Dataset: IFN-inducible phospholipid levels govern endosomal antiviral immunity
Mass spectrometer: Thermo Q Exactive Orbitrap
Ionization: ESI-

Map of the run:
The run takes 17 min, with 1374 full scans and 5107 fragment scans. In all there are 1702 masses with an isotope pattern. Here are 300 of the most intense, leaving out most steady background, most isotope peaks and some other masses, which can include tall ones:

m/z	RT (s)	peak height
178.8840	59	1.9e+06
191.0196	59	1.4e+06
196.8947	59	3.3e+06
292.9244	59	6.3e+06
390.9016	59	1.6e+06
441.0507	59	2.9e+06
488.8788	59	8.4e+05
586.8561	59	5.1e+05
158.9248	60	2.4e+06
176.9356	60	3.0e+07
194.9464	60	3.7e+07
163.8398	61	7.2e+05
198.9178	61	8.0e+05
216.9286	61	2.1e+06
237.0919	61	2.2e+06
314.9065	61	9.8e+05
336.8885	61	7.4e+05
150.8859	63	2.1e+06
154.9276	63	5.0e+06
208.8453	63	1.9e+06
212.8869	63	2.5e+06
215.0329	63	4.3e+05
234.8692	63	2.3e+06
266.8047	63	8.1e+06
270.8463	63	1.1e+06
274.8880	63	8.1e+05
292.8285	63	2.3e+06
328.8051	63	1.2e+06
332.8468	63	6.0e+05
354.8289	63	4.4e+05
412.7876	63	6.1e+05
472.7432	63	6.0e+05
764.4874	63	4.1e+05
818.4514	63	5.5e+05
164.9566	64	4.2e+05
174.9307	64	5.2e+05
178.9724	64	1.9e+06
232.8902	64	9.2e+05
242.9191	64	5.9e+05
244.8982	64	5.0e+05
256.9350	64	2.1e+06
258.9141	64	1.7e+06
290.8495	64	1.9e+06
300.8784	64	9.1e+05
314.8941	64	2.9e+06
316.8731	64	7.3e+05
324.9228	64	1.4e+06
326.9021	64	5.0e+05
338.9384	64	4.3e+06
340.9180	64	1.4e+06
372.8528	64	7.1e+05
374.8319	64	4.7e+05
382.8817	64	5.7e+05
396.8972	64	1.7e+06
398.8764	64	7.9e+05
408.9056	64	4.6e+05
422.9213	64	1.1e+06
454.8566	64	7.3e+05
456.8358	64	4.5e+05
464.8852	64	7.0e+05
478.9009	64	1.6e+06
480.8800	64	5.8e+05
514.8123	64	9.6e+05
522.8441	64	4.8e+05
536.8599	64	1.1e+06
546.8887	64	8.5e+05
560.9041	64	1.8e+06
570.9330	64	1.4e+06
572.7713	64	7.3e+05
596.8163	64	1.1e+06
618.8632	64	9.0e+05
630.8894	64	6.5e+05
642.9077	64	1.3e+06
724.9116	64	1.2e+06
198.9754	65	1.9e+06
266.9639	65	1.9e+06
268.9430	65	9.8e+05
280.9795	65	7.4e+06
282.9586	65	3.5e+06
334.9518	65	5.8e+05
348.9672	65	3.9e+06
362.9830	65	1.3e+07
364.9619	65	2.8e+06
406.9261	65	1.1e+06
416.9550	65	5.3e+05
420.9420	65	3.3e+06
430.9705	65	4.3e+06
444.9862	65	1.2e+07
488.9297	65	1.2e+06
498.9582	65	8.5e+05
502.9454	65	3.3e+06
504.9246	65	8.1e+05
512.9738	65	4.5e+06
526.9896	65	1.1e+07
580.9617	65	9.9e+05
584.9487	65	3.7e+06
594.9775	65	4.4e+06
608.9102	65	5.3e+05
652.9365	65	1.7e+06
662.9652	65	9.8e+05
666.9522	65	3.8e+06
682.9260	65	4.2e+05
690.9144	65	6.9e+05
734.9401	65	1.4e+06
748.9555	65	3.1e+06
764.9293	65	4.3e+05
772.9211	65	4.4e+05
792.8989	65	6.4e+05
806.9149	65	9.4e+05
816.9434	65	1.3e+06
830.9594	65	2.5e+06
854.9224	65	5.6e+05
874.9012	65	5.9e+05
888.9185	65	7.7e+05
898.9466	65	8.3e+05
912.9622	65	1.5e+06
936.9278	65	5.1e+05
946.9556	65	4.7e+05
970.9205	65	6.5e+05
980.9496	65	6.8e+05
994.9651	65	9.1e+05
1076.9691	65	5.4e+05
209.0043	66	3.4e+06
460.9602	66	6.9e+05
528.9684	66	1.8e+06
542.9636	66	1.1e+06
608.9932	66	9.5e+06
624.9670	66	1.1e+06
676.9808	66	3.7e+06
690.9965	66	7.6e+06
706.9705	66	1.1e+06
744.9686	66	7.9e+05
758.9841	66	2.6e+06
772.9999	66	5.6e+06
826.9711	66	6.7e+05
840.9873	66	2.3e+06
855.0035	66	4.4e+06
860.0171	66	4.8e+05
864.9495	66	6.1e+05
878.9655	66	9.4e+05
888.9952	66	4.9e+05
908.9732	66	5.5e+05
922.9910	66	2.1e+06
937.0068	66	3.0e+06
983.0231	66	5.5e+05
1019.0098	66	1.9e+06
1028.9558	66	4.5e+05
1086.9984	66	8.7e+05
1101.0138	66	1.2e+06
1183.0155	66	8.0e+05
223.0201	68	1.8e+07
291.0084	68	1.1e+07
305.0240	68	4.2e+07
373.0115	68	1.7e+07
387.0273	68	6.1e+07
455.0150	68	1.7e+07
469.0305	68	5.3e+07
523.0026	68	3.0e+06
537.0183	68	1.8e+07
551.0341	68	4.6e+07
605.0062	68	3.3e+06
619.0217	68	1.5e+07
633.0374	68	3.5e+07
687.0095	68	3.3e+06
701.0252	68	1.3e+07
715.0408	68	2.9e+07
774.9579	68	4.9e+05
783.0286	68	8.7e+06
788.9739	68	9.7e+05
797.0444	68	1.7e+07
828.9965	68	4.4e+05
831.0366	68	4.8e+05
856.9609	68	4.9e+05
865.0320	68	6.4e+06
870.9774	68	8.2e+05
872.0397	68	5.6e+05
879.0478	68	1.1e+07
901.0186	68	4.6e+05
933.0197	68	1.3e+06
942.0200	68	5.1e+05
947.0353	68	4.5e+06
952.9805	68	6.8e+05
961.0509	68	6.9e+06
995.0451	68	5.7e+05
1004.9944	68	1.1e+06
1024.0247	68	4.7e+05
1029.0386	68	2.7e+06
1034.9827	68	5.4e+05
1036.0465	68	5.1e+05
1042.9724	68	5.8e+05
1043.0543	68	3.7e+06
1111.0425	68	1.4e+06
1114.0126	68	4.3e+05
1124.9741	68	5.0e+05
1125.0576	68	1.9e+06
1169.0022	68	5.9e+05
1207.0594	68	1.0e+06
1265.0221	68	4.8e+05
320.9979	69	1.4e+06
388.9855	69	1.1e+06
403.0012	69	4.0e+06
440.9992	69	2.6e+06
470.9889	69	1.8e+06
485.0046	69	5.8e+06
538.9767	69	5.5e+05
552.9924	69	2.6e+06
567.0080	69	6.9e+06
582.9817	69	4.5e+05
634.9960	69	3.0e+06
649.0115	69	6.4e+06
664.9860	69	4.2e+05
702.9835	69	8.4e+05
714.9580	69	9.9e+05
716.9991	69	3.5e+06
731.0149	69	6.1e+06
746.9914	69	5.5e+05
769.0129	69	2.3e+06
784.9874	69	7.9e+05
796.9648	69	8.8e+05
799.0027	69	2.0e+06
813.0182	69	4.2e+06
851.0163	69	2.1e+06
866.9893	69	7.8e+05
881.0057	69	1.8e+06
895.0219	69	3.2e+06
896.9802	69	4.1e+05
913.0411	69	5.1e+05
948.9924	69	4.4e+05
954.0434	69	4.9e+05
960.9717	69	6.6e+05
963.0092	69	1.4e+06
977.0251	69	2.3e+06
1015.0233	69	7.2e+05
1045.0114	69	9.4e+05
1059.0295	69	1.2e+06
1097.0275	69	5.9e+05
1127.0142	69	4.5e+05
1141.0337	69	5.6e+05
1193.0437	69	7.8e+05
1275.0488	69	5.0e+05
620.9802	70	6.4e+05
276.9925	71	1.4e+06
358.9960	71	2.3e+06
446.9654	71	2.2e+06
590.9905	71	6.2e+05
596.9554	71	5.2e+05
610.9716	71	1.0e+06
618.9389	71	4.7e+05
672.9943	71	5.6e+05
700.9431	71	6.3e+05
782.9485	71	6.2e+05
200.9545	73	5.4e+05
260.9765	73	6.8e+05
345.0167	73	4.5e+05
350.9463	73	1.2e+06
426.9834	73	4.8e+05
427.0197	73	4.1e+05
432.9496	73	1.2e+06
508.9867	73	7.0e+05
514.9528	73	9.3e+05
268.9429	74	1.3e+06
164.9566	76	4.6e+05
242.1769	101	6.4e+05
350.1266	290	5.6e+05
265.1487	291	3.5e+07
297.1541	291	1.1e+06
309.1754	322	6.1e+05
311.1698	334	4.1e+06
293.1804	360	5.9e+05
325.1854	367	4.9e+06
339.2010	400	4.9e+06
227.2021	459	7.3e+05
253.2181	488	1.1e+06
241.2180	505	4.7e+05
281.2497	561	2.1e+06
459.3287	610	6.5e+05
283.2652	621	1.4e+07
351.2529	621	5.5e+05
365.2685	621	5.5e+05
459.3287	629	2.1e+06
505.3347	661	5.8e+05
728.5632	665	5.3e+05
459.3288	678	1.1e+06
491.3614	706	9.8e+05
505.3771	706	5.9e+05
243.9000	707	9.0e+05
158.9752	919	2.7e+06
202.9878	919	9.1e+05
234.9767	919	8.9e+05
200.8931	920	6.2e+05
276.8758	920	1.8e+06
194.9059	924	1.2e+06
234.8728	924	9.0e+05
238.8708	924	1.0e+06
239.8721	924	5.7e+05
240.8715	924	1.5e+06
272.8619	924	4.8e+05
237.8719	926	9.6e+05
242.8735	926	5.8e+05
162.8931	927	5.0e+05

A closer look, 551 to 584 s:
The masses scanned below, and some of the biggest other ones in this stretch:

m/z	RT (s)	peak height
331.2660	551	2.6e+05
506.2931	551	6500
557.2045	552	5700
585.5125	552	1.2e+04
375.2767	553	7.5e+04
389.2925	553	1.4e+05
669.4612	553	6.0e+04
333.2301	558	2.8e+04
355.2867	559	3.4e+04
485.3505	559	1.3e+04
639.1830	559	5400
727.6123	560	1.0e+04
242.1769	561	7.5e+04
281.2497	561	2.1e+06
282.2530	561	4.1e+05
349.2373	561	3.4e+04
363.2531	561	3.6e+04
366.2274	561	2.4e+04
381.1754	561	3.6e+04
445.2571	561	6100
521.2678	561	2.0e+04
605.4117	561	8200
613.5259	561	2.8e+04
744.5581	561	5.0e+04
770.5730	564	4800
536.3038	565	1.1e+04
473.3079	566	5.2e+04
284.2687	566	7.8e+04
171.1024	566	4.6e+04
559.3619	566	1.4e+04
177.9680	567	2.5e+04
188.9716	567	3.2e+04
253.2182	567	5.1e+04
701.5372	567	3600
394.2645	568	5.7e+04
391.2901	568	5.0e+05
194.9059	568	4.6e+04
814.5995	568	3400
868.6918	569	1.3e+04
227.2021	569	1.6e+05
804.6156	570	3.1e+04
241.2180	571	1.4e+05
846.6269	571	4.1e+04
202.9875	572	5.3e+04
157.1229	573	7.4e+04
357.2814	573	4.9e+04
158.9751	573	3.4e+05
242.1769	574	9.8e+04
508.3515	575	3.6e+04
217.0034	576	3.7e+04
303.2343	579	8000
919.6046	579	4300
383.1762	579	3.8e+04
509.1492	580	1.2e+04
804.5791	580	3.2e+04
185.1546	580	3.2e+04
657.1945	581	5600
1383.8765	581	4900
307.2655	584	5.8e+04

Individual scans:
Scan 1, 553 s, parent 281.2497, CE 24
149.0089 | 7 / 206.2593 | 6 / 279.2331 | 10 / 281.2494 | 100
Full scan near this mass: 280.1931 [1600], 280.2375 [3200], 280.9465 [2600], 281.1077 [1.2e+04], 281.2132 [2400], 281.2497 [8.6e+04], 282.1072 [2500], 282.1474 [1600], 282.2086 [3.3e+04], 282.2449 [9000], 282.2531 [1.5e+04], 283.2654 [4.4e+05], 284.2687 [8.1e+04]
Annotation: Best ion formula, uncertain: C18H33O2-. Possibly formed in the source.

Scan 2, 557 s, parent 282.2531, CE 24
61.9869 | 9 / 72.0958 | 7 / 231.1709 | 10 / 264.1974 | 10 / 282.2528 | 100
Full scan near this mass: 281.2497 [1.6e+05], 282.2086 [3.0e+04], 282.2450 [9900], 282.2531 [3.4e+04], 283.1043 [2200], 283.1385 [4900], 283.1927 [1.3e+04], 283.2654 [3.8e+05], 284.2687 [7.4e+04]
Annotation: Best ion formula, uncertain: C18H33O2-. What was isolated is the M+1 isotope of that ion. The spectrum may be mixed.

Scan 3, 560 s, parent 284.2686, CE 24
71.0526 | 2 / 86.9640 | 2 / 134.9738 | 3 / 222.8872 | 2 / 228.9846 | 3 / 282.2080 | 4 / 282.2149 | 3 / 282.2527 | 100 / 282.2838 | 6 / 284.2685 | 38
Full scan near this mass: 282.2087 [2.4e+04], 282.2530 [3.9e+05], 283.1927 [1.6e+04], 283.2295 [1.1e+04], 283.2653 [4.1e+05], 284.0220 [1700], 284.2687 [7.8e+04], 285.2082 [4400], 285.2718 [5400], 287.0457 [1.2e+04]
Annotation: Best ion formula, uncertain: C18H35O2-. What was isolated is the M+1 isotope of that ion.

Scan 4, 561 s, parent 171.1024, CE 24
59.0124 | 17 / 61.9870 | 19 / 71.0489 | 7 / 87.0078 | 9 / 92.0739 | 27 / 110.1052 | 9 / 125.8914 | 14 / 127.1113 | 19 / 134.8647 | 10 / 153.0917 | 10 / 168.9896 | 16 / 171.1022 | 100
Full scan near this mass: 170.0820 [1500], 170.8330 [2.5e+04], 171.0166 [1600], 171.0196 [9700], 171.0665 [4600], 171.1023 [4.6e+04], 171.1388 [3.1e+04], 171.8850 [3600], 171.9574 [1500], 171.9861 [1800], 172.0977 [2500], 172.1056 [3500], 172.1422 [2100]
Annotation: Best ion formula, uncertain: C9H15O3-. This scan alone may not settle the call. The spectrum may be mixed.

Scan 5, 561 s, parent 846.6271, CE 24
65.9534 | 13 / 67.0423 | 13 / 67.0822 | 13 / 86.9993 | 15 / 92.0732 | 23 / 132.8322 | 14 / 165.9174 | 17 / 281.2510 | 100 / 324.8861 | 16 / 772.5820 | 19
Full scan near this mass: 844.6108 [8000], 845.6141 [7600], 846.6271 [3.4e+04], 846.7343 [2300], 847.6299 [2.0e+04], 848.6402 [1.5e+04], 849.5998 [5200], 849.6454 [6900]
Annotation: Ion C46H89NO10P-, likely [M+CH3COO]- of C44H86NO8P; structure open. (p = 0.86). Likely class: Glycerophospholipids. This scan alone may not settle the call.
Peaks:
92.0732: C3H10NO2-
281.2510: C18H33O2-
772.5820: C43H83NO8P-

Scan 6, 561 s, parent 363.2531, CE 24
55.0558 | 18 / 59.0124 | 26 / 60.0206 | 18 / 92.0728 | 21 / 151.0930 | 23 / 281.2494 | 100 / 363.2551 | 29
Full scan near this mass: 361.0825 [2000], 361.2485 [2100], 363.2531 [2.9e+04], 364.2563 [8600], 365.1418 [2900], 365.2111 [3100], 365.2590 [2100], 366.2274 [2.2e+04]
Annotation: Appears at about the same time as scan 1, and together they fit one molecule, C18H34O2, as [M-H]- there and [M-H+CH3COONa]- here. Without that clue: Best ion formula, uncertain: C22H35O4-. (p = 0.74).
Peaks:
55.0558: C4H7-
59.0124: C2H3O2-
281.2494: C18H33O2-
363.2551: precursor

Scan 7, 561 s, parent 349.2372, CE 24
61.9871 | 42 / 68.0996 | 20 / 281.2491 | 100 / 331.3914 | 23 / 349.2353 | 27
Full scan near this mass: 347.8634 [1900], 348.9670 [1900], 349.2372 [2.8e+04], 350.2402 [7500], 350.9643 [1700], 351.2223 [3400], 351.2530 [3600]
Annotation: Elutes with scan 1, and the two masses fit one molecule, C18H34O2, as [M-H]- there and [M-H+HCOONa]- here. So this ion is probably C19H34NaO4-.

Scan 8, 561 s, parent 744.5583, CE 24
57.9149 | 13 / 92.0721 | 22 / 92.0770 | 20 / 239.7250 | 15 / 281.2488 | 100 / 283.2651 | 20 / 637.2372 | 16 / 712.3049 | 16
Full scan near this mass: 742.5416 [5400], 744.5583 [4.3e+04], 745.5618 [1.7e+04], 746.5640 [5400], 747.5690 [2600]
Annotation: Best ion formula, uncertain: C41H79NO8P-. (p = 0.69).
Peaks:
92.0721: C3H10NO2-
281.2488: C18H33O2-
283.2651: C18H35O2-

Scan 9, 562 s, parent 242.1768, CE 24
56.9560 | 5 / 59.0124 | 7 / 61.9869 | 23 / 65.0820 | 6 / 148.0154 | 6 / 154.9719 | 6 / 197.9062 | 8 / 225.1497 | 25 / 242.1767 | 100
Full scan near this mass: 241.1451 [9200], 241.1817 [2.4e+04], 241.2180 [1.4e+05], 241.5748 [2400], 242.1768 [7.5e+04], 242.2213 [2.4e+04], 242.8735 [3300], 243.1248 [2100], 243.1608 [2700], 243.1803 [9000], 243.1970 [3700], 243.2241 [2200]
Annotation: Composition C13H24NO3-; not identified further. This scan alone may not settle the call.

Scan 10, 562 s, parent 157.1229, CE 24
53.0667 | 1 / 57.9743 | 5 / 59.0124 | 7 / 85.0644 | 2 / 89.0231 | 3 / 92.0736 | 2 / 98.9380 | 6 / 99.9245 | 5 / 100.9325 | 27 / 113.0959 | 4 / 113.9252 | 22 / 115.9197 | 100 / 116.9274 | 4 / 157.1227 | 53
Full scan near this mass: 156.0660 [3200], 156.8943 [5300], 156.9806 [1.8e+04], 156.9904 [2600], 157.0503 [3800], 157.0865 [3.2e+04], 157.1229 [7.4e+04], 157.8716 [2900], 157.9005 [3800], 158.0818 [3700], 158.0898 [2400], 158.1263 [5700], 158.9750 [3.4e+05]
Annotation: Best ion formula, uncertain: C9H17O2-. Some main peaks are unassigned, so the spectrum may be mixed.

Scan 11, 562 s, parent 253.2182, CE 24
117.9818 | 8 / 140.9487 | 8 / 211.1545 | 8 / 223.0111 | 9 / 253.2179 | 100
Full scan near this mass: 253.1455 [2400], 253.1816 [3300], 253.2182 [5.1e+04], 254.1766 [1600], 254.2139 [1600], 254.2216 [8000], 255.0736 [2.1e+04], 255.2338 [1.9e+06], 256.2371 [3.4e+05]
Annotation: Best ion formula, uncertain: C16H29O2-. This scan alone may not settle the call.

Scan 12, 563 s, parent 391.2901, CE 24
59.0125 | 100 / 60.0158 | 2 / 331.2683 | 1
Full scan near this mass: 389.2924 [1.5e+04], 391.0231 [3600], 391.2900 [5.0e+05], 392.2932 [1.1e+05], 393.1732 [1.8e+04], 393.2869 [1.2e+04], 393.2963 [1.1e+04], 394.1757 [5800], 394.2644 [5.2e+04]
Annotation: Best ion formula, uncertain: C21H41O6-. What was isolated is the M+2 isotope of that ion. (p = 0.58)

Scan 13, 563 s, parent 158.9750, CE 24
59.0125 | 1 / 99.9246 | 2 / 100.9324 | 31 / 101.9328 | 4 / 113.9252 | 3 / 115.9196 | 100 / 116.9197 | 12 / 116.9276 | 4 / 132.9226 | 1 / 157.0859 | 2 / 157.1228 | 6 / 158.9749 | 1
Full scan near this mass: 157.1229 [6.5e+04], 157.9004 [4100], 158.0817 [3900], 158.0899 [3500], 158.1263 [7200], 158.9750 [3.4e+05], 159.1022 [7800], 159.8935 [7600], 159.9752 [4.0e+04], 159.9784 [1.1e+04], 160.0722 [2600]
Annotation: Likely inorganic or metal-containing ion. (p = 0.80)

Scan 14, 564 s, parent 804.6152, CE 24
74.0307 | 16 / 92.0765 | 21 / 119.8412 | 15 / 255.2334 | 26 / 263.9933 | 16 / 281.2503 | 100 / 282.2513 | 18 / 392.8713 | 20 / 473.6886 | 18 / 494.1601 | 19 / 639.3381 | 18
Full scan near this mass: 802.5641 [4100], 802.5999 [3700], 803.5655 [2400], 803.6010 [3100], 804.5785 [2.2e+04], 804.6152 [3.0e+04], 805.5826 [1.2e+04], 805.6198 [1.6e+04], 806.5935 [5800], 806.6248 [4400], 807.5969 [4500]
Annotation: Probably PC O-35:1, C43H86NO7P, as [M+HCOO]-. (p = 0.75).
Peaks:
255.2334: C16H31O2-
281.2503: C18H33O2-

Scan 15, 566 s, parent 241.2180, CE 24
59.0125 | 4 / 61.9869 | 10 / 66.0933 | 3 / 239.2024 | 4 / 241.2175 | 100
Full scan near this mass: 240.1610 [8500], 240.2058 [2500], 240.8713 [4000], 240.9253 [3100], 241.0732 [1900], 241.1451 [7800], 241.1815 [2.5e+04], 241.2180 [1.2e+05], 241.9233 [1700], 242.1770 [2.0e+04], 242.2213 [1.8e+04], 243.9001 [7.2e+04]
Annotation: Best ion formula, uncertain: C15H29O2-.

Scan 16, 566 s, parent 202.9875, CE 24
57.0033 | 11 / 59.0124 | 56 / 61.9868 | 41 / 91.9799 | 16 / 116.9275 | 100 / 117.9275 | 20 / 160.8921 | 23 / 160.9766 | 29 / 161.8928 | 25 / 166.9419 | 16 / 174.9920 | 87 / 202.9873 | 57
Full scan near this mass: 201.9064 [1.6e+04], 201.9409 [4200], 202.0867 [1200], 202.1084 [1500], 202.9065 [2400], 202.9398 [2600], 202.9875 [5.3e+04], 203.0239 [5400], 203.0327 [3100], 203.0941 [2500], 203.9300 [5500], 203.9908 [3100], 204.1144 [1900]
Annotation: Mass differences fit CO to 174.9920, C2H2O to 160.9766. No formula scored well. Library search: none.

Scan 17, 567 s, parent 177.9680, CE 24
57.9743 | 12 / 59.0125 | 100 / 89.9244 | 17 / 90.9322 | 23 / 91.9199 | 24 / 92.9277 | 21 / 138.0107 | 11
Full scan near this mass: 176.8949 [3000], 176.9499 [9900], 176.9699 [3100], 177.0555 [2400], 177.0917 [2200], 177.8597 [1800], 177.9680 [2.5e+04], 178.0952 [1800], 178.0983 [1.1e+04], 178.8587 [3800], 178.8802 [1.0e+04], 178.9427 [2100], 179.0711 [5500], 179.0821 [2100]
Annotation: Likely inorganic or metal-containing ion. (p = 0.80)

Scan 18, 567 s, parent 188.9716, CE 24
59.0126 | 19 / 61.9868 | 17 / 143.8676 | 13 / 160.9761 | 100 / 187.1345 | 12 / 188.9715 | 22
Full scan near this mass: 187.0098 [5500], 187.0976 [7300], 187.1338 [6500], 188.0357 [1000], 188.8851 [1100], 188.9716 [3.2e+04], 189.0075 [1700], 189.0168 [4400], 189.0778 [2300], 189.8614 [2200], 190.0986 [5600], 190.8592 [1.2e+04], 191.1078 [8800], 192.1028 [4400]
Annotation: Mass differences fit CO to 160.9761. No formula scored well. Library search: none.

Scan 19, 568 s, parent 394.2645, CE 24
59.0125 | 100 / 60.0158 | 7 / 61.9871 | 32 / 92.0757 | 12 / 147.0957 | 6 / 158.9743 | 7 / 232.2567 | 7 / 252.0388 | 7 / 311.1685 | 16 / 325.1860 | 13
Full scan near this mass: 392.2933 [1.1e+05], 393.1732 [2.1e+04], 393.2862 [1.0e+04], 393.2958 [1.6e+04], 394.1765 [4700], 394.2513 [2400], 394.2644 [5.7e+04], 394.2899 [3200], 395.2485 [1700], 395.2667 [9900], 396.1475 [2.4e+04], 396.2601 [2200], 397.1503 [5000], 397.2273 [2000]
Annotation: Formula candidates: C19H40NO5S- 0.31. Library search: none.

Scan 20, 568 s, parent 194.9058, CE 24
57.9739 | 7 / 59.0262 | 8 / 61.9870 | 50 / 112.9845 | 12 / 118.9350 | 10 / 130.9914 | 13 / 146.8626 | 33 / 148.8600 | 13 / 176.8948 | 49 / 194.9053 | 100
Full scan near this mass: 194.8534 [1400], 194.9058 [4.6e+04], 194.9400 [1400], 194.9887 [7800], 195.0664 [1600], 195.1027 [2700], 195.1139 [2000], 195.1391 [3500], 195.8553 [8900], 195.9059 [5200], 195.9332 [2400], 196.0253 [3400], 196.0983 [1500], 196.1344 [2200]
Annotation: Likely inorganic or metal-containing ion. (p = 0.80)

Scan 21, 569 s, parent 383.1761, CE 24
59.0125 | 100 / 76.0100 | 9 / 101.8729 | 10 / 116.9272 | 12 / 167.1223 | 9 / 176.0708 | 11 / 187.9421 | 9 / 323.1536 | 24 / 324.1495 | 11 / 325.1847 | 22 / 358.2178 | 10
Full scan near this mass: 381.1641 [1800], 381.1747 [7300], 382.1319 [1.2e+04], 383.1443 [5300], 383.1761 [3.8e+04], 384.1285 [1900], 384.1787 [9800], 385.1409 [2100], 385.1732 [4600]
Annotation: Mass differences fit C2H4O2 to 323.1536. No formula scored well. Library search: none.

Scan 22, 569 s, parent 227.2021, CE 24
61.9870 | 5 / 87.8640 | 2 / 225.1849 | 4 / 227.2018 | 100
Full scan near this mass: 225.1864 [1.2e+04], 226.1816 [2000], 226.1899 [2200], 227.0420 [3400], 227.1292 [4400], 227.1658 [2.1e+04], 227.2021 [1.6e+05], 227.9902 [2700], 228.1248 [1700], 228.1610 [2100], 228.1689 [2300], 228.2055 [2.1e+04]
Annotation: Best ion formula, uncertain: C14H27O2-. This scan alone may not settle the call.

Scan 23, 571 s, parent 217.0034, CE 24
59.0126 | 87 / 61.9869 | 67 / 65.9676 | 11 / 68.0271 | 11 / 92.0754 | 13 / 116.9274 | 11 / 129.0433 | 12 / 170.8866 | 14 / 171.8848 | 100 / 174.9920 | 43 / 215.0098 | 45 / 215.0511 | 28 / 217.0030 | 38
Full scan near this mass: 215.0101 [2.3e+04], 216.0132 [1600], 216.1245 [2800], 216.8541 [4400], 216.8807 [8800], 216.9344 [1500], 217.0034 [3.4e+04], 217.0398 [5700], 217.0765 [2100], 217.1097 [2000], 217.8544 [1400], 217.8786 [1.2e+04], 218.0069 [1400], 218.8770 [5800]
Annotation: Mass differences fit C2H2O to 174.9920. No formula scored well. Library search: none.

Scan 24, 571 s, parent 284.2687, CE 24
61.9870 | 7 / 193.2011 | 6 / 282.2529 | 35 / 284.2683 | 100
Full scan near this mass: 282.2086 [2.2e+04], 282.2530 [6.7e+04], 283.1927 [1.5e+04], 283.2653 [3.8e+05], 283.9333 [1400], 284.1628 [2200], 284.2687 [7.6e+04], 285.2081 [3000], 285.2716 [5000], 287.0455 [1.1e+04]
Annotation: Best ion formula, uncertain: C18H35O2-. What was isolated is the M+1 isotope of that ion.

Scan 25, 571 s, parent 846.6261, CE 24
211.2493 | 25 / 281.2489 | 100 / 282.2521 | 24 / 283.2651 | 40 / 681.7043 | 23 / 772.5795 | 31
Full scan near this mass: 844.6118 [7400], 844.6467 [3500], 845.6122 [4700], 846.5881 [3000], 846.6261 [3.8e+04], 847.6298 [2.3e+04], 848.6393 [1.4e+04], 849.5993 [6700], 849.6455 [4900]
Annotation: The fragments point to phosphatidylcholine: PC 18:0_18:1, C44H86NO8P, [M+CH3COO]-. Double-bond positions are not determined.
Peaks:
281.2489: C18H33O2-
283.2651: C18H35O2-

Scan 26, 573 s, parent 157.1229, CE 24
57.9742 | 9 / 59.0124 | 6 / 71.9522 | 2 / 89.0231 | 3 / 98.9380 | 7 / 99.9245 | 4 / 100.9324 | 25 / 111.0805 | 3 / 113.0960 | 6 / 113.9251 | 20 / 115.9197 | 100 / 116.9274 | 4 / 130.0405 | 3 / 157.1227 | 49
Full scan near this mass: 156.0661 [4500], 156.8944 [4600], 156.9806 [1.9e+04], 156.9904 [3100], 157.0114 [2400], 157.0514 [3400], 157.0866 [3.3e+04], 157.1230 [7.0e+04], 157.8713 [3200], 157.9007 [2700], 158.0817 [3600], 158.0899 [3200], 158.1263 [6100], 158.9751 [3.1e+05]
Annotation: Best ion formula, uncertain: C9H17O2-. Some main peaks are unassigned, so the spectrum may be mixed. The spectrum may be mixed.

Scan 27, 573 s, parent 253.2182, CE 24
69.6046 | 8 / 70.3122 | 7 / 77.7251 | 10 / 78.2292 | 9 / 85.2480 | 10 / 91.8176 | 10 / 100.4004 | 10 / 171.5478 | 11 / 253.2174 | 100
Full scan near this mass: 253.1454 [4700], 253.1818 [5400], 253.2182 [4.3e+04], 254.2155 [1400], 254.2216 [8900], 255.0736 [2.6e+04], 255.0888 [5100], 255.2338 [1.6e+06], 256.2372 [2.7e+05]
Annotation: Best ion formula, uncertain: C16H29O2-. This scan alone may not settle the call.

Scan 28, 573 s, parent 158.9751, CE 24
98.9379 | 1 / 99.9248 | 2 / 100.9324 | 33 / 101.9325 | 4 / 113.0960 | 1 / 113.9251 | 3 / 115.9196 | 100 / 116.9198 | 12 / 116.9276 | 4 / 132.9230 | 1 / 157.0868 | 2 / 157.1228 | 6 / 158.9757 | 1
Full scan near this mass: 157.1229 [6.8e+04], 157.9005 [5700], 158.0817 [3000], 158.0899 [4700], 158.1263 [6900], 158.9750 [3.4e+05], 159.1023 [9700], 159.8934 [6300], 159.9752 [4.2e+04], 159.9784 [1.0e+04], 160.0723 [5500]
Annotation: Likely inorganic or metal-containing ion. (p = 0.80)

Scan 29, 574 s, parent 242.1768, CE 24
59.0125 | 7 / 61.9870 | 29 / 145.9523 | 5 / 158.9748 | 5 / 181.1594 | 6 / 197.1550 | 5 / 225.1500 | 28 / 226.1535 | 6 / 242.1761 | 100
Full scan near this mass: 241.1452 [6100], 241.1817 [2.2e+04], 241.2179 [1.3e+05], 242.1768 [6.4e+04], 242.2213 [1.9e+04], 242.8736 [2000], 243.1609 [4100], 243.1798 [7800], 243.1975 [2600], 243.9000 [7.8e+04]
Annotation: Composition C13H24NO3-; not identified further. (p = 0.98).
Peaks:
59.0125: C2H3O2-
181.1594: C12H21O-
197.1550: C12H21O2-
225.1500: C13H21O3-
242.1761: precursor

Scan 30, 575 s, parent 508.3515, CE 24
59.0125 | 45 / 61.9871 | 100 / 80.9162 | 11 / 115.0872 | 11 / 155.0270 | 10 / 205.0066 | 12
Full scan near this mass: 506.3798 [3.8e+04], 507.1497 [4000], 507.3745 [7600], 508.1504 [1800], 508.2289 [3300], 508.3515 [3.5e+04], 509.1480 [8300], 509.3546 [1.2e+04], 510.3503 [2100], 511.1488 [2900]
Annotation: No formula scored well. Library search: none.

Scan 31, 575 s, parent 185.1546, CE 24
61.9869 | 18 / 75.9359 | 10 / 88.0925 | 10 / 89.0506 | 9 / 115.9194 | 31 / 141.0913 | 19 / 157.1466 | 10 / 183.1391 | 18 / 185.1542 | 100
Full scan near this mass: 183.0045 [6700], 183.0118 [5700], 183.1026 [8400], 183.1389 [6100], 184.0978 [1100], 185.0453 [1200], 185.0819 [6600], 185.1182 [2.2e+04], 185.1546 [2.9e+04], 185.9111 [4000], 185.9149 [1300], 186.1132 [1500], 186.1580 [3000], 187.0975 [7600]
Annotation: Composition C11H21O2-; not identified further. The spectrum may be mixed.

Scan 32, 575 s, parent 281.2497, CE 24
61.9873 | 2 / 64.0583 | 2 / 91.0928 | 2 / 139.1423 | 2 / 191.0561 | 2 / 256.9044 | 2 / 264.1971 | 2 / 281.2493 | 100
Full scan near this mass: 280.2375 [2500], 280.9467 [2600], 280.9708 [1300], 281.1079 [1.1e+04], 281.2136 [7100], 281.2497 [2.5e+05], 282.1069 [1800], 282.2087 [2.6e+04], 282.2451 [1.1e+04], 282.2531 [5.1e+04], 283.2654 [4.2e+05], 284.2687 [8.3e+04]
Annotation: Best ion formula, uncertain: C18H33O2-. This scan alone may not settle the call.

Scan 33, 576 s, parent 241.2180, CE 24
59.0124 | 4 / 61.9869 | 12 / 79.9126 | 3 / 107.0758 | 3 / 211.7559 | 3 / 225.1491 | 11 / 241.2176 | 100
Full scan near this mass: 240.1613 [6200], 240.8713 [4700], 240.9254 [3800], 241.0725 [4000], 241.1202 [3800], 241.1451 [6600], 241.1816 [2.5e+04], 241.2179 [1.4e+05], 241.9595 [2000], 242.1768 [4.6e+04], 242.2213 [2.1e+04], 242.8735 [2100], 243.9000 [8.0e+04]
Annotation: Best ion formula, uncertain: C15H29O2-. This scan alone may not settle the call.

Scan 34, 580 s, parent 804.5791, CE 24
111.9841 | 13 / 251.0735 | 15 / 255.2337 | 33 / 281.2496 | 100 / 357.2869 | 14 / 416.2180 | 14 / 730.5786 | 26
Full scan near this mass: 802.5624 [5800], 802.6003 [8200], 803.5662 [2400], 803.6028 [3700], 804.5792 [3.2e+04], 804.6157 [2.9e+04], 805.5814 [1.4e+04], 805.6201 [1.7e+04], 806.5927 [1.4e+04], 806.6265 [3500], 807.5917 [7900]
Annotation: [M+HCOO]- of PC 34:1, C42H82NO8P. (p = 1.00).
Peaks:
251.0735: C16H11O3-
255.2337: C16H31O2-
281.2496: C18H33O2-
730.5786: C41H81NO7P-

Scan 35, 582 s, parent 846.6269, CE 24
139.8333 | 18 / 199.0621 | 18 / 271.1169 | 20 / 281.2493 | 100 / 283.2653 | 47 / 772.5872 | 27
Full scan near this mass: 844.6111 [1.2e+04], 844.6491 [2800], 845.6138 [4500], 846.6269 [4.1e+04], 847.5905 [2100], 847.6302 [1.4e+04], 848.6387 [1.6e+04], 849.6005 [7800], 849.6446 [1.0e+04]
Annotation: [M+CH3COO]- of PC 18:0_18:1, C44H86NO8P (rule-based lipid annotation).
Peaks:
199.0621: C9H11O5-
271.1169: C13H19O6-
281.2493: C18H33O2-
283.2653: C18H35O2-
772.5872: C43H83NO8P-

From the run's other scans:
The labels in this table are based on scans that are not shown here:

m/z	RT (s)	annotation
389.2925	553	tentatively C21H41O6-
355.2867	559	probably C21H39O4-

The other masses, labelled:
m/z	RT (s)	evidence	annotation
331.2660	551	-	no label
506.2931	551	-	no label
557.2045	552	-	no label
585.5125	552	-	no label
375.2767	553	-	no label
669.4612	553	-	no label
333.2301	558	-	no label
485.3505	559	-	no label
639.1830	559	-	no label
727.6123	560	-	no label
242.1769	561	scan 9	probably C13H24NO3-
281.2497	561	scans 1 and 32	tentatively C18H33O2-, which with 349.2373 fits [M-H]- of C18H34O2
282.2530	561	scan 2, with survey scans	probably an isotope peak of 281.2497
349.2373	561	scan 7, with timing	probably [M-H+HCOONa]- of the molecule that gives 281.2497 (tentatively C18H34O2)
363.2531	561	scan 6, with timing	tentatively C22H35O4-, though it may just be [M-H+CH3COONa]- of the molecule that gives 281.2497 (tentatively C18H34O2)
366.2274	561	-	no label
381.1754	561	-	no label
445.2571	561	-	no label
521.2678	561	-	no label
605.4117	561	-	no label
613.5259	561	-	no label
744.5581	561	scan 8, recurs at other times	tentatively C41H79NO8P- (perhaps background, or a peak's tail)
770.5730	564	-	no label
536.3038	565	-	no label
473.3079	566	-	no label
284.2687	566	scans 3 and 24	perhaps an isotope peak of C18H35O2-
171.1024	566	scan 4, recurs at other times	tentatively C9H15O3- (the spectrum may be mixed) (perhaps background, or a peak's tail)
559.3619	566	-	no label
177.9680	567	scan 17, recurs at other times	probably an inorganic or metal-containing ion (perhaps background, or a peak's tail)
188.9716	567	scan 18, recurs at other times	no label (perhaps background, or a peak's tail)
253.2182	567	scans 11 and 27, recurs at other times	tentatively C16H29O2- (perhaps background, or a peak's tail)
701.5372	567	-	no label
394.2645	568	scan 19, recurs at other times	no label (perhaps background, or a peak's tail)
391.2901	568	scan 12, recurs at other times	perhaps an isotope peak of C21H41O6- (perhaps background, or a peak's tail)
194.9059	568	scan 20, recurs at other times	probably an inorganic or metal-containing ion (perhaps background, or a peak's tail)
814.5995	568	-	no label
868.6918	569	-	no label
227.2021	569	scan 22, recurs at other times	tentatively C14H27O2- (perhaps background, or a peak's tail)
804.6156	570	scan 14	likely PC O-35:1, C43H86NO7P [M+HCOO]-
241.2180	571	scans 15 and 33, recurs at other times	tentatively C15H29O2- (perhaps background, or a peak's tail)
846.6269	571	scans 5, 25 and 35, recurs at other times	PC 18:0_18:1, C44H86NO8P [M+CH3COO]- (perhaps background, or a peak's tail)
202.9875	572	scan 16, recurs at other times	no label (perhaps background, or a peak's tail)
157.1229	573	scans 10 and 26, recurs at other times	tentatively C9H17O2- (the spectrum may be mixed) (perhaps background, or a peak's tail)
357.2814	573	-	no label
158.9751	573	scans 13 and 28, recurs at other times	probably an inorganic or metal-containing ion (perhaps background, or a peak's tail)
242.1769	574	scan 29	C13H24NO3-
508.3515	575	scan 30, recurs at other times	no label (perhaps background, or a peak's tail)
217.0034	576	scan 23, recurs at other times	no label (perhaps background, or a peak's tail)
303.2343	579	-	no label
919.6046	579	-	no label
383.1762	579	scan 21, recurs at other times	no label (perhaps background, or a peak's tail)
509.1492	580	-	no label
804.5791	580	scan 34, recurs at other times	PC 34:1, C42H82NO8P [M+HCOO]- (perhaps background, or a peak's tail)
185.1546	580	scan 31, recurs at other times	probably C11H21O2- (the spectrum may be mixed) (perhaps background, or a peak's tail)
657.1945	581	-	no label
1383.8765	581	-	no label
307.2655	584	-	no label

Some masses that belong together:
- At 561 s, 2 masses probably come from one molecule, C18H34O2: 281.2497 [M-H]- and 349.2373 [M-H+HCOONa]-.